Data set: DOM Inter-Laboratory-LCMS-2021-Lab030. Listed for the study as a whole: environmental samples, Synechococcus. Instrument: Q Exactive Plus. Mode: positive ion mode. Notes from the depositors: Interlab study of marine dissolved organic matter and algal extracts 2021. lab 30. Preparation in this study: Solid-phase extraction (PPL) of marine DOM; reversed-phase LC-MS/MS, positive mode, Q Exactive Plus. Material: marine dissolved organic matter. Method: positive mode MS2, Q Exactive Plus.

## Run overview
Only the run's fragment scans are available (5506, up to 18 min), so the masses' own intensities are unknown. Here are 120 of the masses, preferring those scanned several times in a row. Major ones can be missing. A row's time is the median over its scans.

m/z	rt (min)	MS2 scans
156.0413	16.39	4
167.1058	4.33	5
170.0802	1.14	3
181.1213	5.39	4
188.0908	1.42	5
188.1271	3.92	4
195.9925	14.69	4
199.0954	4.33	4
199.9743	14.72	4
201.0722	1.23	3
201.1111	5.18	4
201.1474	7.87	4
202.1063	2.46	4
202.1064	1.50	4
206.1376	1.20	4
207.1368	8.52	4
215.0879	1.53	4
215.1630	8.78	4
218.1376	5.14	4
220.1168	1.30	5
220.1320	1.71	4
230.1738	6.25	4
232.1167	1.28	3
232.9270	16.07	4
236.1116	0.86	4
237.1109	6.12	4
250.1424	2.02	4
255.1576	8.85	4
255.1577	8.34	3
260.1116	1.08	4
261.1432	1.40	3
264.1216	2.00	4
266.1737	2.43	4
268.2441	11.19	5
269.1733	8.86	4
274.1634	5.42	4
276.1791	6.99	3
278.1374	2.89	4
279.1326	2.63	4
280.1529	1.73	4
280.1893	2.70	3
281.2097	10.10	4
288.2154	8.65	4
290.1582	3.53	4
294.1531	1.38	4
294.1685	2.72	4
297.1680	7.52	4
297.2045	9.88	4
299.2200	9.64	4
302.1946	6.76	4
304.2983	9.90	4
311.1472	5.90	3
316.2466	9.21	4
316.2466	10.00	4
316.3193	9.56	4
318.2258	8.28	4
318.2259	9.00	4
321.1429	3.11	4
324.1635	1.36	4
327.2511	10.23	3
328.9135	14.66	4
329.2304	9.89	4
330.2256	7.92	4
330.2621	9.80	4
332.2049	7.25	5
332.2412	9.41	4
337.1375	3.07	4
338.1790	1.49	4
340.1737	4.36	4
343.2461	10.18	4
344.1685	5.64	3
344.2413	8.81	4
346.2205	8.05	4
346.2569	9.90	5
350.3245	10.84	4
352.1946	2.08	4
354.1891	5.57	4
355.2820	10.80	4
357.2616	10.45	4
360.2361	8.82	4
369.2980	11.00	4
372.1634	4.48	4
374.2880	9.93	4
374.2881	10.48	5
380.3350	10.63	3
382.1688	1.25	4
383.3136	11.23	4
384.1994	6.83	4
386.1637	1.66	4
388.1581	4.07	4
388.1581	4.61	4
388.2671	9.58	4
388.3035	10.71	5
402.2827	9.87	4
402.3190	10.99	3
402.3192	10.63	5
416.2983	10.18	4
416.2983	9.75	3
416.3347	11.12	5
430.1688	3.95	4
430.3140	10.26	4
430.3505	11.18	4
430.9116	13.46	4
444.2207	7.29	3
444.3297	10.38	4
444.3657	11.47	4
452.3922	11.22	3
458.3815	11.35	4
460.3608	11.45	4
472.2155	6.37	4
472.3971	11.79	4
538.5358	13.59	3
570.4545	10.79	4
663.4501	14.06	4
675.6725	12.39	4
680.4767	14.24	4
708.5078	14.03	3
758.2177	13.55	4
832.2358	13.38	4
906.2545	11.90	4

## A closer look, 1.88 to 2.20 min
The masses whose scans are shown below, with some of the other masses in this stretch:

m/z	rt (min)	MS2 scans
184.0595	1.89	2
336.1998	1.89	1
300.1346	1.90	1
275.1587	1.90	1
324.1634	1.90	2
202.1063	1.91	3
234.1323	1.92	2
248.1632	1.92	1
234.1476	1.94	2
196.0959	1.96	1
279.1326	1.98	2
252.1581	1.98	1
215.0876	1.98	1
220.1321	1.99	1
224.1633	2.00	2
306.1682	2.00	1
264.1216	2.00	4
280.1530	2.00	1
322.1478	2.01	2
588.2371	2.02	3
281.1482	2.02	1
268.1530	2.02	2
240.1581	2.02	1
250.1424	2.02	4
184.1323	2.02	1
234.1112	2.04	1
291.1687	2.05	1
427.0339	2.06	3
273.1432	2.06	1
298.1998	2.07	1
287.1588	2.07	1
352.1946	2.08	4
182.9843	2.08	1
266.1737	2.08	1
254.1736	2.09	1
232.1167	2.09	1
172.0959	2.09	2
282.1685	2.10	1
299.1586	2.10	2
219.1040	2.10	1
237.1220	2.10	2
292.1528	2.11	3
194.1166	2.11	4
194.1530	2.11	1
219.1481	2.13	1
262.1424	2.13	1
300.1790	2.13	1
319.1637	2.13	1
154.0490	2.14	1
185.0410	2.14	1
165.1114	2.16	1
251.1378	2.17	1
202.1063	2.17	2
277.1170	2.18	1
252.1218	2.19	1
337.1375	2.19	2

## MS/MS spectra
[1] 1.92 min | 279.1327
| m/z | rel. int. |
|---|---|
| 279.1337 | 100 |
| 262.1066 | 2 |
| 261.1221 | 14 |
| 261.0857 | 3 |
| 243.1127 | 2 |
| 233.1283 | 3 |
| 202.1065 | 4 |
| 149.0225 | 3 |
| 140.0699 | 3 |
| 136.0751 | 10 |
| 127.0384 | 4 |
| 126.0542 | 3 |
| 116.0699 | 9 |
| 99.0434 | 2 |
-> Tentative composition C14H19N2O4+.
Assigned peaks:
  279.1337 = precursor
  262.1066 = C14H16NO4+
  261.1221 = C14H17N2O3+
  202.1065 = C9H16NO4+
  149.0225 = C8H5O3+
  140.0699 = C7H10NO2+
  136.0751 = C8H10NO+
  127.0384 = C6H7O3+
  126.0542 = C6H8NO2+
  116.0699 = C5H10NO2+
  99.0434 = C5H7O2+

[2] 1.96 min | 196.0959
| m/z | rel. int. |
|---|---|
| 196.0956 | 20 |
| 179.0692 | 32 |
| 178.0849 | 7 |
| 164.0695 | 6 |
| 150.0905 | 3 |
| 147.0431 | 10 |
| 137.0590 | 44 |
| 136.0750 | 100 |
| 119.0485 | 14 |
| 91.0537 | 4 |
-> Neutral formula C10H13NO3 ([M+H]+); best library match Tyrosine methyl ester, SMILES COC(=O)C(N)Cc1ccc(O)cc1. Compound class: Organic acids and derivatives > Carboxylic acids and derivatives.
Assigned peaks:
  196.0956 = precursor
  179.0692 = C10H11O3+
  147.0431 = C9H7O2+
  137.0590 = C8H9O2+
  136.0750 = C8H10NO+ tyrosine immonium
  119.0485 = C8H7O+
  91.0537 = C7H7+ benzyl/tropylium

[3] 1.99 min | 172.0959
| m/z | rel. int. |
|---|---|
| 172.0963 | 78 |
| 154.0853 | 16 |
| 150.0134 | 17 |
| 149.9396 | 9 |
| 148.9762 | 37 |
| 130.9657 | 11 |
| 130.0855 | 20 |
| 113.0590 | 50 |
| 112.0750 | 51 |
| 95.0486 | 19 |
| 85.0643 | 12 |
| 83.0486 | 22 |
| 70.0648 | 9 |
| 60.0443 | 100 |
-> Ion formula C8H14NO3+; adduct and structure open.
Assigned peaks:
  172.0963 = precursor
  154.0853 = C8H12NO2+
  130.0855 = C6H12NO2+
  113.0590 = C6H9O2+
  112.0750 = C6H10NO+
  95.0486 = C6H7O+
  85.0643 = C5H9O+
  83.0486 = C5H7O+
  70.0648 = C4H8N+
  60.0443 = C2H6NO+

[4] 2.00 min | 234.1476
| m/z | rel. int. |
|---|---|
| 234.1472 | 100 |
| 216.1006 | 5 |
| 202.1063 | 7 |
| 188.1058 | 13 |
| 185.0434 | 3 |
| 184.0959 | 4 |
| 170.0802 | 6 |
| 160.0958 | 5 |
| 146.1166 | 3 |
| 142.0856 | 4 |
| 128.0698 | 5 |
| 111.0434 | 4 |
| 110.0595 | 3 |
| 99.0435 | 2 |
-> Ion formula C14H20NO2+; adduct and structure open.
Assigned peaks:
  234.1472 = precursor
  188.1058 = C12H14NO+
  146.1166 = C7H16NO2+
  142.0856 = C7H12NO2+
  128.0698 = C6H10NO2+
  111.0434 = C6H7O2+
  110.0595 = C6H8NO+
  99.0435 = C5H7O2+

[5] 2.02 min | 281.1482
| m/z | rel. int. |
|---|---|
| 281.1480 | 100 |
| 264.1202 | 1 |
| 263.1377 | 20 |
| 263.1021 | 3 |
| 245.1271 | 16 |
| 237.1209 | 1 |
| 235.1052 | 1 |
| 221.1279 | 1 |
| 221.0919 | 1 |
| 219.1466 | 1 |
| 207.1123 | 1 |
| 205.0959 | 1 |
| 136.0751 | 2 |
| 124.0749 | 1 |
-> Ion formula C14H21N2O4+; adduct and structure open.
Assigned peaks:
  281.1480 = precursor
  263.1377 = C14H19N2O3+
  245.1271 = C14H17N2O2+
  221.1279 = C12H17N2O2+
  207.1123 = C11H15N2O2+
  205.0959 = C11H13N2O2+
  136.0751 = C8H10NO+
Chance of each structure for C14H20N2O4 [M+H]+:
  NCCCC(NC(Cc1ccccc1)C(=O)O)C(=O)O 0.16
  2,5-bis(propylamino)terephthalic acid, CCCNc1cc(C(=O)O)c(NCCC)cc1C(=O)O 0.09
  something else 0.75

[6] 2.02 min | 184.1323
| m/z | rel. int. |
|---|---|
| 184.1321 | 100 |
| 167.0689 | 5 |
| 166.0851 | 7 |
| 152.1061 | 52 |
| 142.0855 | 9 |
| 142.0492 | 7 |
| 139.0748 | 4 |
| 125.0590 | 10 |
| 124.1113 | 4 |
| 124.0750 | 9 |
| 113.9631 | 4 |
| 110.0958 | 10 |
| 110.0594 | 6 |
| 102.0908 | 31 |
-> Ion formula C10H18NO2+; adduct and structure open.
Assigned peaks:
  184.1321 = precursor
  152.1061 = C9H14NO+
  142.0855 = C7H12NO2+
  139.0748 = C8H11O2+
  125.0590 = C7H9O2+
  124.1113 = C8H14N+
  124.0750 = C7H10NO+
  110.0958 = C7H12N+
  110.0594 = C6H8NO+
  102.0908 = C5H12NO+

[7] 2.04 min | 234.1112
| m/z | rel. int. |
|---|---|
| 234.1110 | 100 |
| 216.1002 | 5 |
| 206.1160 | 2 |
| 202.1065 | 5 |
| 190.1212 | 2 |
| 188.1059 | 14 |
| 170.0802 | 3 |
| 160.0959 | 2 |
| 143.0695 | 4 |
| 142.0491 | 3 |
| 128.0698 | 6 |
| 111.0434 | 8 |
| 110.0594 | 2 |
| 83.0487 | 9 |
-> Ion formula C13H16NO3+; adduct and structure open.
Assigned peaks:
  234.1110 = precursor
  216.1002 = C13H14NO2+
  206.1160 = C12H16NO2+
  190.1212 = C12H16NO+
  188.1059 = C12H14NO+
  170.0802 = C8H12NO3+
  143.0695 = C7H11O3+
  142.0491 = C6H8NO3+
  128.0698 = C6H10NO2+
  111.0434 = C6H7O2+
  110.0594 = C6H8NO+
  83.0487 = C5H7O+

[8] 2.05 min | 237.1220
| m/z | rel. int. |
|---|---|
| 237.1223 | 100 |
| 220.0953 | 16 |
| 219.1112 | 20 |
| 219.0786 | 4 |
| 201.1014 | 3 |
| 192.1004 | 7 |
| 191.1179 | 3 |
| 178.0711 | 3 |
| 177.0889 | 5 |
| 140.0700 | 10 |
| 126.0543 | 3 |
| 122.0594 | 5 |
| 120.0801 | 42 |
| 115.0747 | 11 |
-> Ion formula C12H17N2O3+; adduct and structure open.
Assigned peaks:
  237.1223 = precursor
  220.0953 = C12H14NO3+
  219.1112 = C12H15N2O2+
  201.1014 = C12H13N2O+
  192.1004 = C11H14NO2+
  140.0700 = C7H10NO2+
  126.0543 = C6H8NO2+
  122.0594 = C7H8NO+
  120.0801 = C8H10N+
  115.0747 = C6H11O2+

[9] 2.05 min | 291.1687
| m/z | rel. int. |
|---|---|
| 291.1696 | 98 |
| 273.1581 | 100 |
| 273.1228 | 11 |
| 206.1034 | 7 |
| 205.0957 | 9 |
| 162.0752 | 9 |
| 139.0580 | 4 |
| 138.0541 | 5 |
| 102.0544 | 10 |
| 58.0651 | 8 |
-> Likely formula C16H22N2O3 ([M+H]+, ion C16H23N2O3+).
Assigned peaks:
  291.1696 = precursor
  273.1581 = C16H21N2O2+
  205.0957 = C11H13N2O2+
  138.0541 = C7H8NO2+
  102.0544 = C4H8NO2+
  58.0651 = C3H8N+

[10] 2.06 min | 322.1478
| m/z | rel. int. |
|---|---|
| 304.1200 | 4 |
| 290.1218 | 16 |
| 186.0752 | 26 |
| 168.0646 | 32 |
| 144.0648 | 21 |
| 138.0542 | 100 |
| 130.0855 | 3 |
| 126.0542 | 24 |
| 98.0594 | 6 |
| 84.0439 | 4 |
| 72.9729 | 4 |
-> Likely formula C13H23NO8 ([M+H]+, ion C13H24NO8+). Likely class: Organooxygen compounds.
Assigned peaks:
  290.1218 = C12H20NO7+
  186.0752 = C8H12NO4+
  168.0646 = C8H10NO3+
  144.0648 = C6H10NO3+
  138.0542 = C7H8NO2+
  126.0542 = C6H8NO2+
  98.0594 = C5H8NO+

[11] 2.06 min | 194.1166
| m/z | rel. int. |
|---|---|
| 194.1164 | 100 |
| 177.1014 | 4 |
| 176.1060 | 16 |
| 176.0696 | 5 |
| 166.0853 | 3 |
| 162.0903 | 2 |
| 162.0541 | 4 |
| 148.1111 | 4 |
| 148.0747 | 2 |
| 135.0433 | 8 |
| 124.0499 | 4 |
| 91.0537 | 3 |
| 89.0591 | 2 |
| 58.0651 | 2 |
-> Ion formula C11H16NO2+; adduct and structure open.
Assigned peaks:
  194.1164 = precursor
  176.1060 = C11H14NO+
  166.0853 = C9H12NO2+
  162.0903 = C10H12NO+
  148.1111 = C10H14N+
  148.0747 = C9H10NO+
  135.0433 = C8H7O2+
  91.0537 = C7H7+
  58.0651 = C3H8N+

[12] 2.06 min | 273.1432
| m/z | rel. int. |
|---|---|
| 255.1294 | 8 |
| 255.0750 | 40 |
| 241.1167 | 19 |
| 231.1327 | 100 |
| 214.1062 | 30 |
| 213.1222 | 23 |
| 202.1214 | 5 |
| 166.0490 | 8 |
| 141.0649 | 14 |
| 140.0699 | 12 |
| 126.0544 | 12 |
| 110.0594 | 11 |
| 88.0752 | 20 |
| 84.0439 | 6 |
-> Ion formula C12H21N2O5+; adduct and structure open.
Assigned peaks:
  241.1167 = C11H17N2O4+
  231.1327 = C10H19N2O4+
  214.1062 = C10H16NO4+
  213.1222 = C10H17N2O3+
  141.0649 = C6H9N2O2+
  140.0699 = C7H10NO2+
  126.0544 = C6H8NO2+
  110.0594 = C6H8NO+
  88.0752 = C4H10NO+
  84.0439 = C4H6NO+

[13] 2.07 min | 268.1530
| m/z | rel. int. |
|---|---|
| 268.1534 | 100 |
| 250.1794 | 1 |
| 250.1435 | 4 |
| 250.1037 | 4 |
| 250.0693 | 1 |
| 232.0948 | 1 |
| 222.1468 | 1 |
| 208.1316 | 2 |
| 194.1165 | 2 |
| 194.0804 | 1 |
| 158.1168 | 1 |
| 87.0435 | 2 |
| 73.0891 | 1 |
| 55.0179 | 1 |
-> Tentative composition C14H22NO4+.
Assigned peaks:
  268.1534 = precursor
  222.1468 = C13H20NO2+
  208.1316 = C12H18NO2+
  194.1165 = C11H16NO2+
  194.0804 = C10H12NO3+
  158.1168 = C8H16NO2+
  87.0435 = C4H7O2+
  55.0179 = C3H3O+

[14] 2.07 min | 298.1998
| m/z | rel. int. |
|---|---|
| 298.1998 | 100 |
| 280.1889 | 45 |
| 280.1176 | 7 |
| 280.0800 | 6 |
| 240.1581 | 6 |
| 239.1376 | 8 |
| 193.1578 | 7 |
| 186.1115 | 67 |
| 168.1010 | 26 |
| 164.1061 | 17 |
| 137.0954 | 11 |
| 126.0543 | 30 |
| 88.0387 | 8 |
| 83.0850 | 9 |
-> Ion formula C16H28NO4+; adduct and structure open.
Assigned peaks:
  298.1998 = precursor
  280.1889 = C16H26NO3+
  240.1581 = C13H22NO3+
  193.1578 = C13H21O+
  186.1115 = C9H16NO3+
  168.1010 = C9H14NO2+
  164.1061 = C10H14NO+
  137.0954 = C9H13O+
  126.0543 = C6H8NO2+
  88.0387 = C3H6NO2+
  83.0850 = C6H11+

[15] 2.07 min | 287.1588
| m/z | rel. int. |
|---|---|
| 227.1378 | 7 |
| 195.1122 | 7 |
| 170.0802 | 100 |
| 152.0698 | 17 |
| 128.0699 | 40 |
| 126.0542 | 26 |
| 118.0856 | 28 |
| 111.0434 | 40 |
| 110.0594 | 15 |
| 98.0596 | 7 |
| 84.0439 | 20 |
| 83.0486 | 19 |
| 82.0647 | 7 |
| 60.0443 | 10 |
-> Ion formula C13H23N2O5+; adduct and structure open.
Assigned peaks:
  227.1378 = C11H19N2O3+
  195.1122 = C10H15N2O2+
  170.0802 = C8H12NO3+
  152.0698 = C8H10NO2+
  128.0699 = C6H10NO2+
  126.0542 = C6H8NO2+
  118.0856 = C5H12NO2+
  111.0434 = C6H7O2+
  110.0594 = C6H8NO+
  98.0596 = C5H8NO+
  84.0439 = C4H6NO+
  83.0486 = C5H7O+
  82.0647 = C5H8N+
  60.0443 = C2H6NO+

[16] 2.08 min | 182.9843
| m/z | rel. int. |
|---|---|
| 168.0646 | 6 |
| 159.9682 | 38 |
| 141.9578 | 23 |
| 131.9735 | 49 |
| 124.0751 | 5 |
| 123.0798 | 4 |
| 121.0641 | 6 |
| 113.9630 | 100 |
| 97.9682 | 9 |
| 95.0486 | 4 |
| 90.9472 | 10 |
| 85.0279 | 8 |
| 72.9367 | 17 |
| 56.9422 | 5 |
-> Likely inorganic or metal-containing ion.

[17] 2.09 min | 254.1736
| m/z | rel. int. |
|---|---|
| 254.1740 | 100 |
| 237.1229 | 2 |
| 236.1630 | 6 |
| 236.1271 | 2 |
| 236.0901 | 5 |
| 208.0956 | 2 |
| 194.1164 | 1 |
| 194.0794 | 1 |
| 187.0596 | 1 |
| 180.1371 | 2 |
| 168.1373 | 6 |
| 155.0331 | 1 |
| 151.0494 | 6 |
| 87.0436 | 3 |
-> Tentative composition C14H24NO3+.

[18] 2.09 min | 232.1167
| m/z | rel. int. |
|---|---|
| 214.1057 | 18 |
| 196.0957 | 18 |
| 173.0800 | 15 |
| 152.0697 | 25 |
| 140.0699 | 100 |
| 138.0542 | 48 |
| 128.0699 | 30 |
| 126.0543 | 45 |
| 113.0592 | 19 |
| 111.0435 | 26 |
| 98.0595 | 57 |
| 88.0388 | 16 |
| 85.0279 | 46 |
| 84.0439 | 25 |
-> Ion formula C10H18NO5+; adduct and structure open.
Assigned peaks:
  214.1057 = C10H16NO4+
  196.0957 = C10H14NO3+
  173.0800 = C8H13O4+
  152.0697 = C8H10NO2+
  140.0699 = C7H10NO2+
  138.0542 = C7H8NO2+
  128.0699 = C6H10NO2+
  126.0543 = C6H8NO2+
  113.0592 = C6H9O2+
  111.0435 = C6H7O2+
  98.0595 = C5H8NO+
  88.0388 = C3H6NO2+
  85.0279 = C4H5O2+
  84.0439 = C4H6NO+

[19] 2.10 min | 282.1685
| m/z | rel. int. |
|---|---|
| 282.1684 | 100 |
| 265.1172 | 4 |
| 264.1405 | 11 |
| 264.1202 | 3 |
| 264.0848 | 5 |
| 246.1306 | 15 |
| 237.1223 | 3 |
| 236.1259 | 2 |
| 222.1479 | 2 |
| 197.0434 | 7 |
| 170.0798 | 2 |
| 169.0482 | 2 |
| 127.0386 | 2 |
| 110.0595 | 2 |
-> Tentative composition C15H24NO4+. Another ion of the same compound would help confirm this.

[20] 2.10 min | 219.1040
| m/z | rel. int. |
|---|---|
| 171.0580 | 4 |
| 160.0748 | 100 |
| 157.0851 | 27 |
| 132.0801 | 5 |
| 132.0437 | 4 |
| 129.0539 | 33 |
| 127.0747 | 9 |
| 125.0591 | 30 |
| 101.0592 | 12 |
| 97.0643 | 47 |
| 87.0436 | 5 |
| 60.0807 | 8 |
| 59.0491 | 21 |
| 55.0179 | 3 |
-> Tentative composition C10H19O3S+. The call may need more than this one scan.
Assigned peaks:
  157.0851 = C8H13O3+
  129.0539 = C6H9O3+
  127.0747 = C7H11O2+
  125.0591 = C7H9O2+
  101.0592 = C5H9O2+
  97.0643 = C6H9O+
  87.0436 = C4H7O2+
  59.0491 = C3H7O+

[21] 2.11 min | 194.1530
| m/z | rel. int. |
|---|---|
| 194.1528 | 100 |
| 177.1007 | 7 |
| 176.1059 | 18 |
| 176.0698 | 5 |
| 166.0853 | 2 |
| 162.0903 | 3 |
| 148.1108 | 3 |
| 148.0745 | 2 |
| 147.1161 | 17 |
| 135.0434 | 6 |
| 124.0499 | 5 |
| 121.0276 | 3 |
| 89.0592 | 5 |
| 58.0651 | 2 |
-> Likely formula C12H19NO ([M+H]+, ion C12H20NO+).

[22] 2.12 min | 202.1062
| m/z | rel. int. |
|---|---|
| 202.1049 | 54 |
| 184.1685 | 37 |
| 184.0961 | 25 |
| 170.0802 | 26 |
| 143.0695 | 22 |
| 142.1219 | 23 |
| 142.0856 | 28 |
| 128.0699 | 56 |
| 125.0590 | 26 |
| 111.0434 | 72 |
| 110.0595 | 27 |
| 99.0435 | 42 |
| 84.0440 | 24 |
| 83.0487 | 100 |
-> Ion formula C9H16NO4+; adduct and structure open.
Assigned peaks:
  202.1049 = precursor
  184.0961 = C9H14NO3+
  170.0802 = C8H12NO3+
  143.0695 = C7H11O3+
  142.0856 = C7H12NO2+
  128.0699 = C6H10NO2+
  125.0590 = C7H9O2+
  111.0434 = C6H7O2+
  110.0595 = C6H8NO+
  99.0435 = C5H7O2+
  84.0440 = C4H6NO+
  83.0487 = C5H7O+

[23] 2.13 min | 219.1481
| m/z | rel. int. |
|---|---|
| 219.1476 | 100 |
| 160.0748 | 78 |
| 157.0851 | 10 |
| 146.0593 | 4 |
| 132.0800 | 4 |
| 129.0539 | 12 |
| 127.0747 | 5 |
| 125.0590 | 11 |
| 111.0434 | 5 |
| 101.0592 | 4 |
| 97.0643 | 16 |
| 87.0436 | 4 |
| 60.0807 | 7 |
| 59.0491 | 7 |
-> Likely formula C13H18N2O ([M+H]+, ion C13H19N2O+).
Assigned peaks:
  219.1476 = precursor
  160.0748 = C10H10NO+
  146.0593 = C9H8NO+
  132.0800 = C9H10N+
  97.0643 = C6H9O+
  60.0807 = C3H10N+
  59.0491 = C3H7O+

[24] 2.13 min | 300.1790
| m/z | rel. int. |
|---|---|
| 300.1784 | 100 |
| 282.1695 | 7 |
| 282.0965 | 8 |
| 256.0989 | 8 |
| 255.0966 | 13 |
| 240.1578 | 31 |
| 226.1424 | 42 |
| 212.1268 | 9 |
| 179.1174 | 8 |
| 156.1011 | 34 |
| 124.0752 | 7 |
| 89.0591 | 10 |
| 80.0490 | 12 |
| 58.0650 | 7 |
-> Ion formula C15H26NO5+; adduct and structure open.
Assigned peaks:
  300.1784 = precursor
  240.1578 = C13H22NO3+
  226.1424 = C12H20NO3+
  212.1268 = C11H18NO3+
  156.1011 = C8H14NO2+
  124.0752 = C7H10NO+
  89.0591 = C4H9O2+
  80.0490 = C5H6N+
  58.0650 = C3H8N+

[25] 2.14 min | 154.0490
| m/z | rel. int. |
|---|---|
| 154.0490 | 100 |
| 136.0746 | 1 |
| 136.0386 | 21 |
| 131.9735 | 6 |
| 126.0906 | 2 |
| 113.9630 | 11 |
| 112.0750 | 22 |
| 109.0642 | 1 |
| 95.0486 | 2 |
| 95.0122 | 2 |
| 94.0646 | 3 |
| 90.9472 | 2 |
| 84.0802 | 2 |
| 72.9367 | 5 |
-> Ion formula C7H8NO3+; adduct and structure open.

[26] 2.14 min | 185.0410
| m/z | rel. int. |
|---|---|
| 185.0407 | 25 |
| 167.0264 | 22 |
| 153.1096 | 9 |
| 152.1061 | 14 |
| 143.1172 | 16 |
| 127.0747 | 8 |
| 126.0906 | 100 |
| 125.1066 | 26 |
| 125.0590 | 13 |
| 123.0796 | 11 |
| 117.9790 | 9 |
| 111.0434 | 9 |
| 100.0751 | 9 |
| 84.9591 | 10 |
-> Tentative composition C6H10NaO5+. Much of the strong signal is not assigned to this ion.

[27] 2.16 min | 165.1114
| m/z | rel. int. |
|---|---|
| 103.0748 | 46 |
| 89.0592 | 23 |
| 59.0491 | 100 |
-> [M+H]+ of C7H16O4, probably Triethylene glycol monomethyl ether, COCCOCCOCCO.
Assigned peaks:
  103.0748 = C5H11O2+
  89.0592 = C4H9O2+
  59.0491 = C3H7O+
Chance of each structure for C7H16O4 [M+H]+:
  Triethylene glycol monomethyl ether, COCCOCCOCCO 0.74
  something else 0.26

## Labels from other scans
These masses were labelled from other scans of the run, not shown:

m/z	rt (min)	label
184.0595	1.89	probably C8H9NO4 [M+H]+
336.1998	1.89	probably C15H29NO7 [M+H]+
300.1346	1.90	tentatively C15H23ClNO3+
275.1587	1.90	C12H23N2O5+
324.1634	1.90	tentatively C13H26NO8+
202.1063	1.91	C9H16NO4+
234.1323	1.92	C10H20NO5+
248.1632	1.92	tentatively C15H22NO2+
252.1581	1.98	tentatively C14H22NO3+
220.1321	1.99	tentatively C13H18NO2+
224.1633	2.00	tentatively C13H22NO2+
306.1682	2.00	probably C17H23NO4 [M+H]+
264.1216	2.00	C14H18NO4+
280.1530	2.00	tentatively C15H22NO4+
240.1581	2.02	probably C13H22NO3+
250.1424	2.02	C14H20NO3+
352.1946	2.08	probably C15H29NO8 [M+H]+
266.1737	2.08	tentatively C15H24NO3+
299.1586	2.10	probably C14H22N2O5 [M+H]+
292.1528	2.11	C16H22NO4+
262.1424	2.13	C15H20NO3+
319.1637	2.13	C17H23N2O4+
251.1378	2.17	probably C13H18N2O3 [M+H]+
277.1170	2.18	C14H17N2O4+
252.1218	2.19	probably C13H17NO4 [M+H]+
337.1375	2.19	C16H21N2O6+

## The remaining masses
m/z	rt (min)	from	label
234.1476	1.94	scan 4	C14H20NO2+
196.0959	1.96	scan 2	putatively Tyrosine methyl ester, C10H13NO3 [M+H]+
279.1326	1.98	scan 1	tentatively C14H19N2O4+
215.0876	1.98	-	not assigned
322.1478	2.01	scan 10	probably C13H23NO8 [M+H]+
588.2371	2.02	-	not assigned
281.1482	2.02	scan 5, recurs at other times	C14H21N2O4+ (perhaps background, or a peak's tail)
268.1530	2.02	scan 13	tentatively C14H22NO4+
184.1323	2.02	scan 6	C10H18NO2+
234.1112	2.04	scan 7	C13H16NO3+
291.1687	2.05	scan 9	probably C16H22N2O3 [M+H]+
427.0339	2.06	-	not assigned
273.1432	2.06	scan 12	C12H21N2O5+
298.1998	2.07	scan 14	C16H28NO4+
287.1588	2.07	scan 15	C13H23N2O5+
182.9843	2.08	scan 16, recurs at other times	probably an inorganic or metal-containing ion (perhaps background, or a peak's tail)
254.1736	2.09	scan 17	tentatively C14H24NO3+
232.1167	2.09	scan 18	C10H18NO5+
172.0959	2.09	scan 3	C8H14NO3+
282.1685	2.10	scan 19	tentatively C15H24NO4+
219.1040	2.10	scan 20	tentatively C10H19O3S+
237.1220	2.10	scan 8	C12H17N2O3+
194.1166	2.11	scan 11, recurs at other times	C11H16NO2+ (perhaps background, or a peak's tail)
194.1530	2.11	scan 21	probably C12H19NO [M+H]+
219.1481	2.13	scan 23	probably C13H18N2O [M+H]+
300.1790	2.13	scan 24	C15H26NO5+
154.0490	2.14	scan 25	probably C7H8NO3+
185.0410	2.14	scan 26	tentatively C6H10NaO5+ (the spectrum may be mixed)
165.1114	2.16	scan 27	likely Triethylene glycol monomethyl ether, C7H16O4 [M+H]+, usually a lab contaminant
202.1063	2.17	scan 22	C9H16NO4+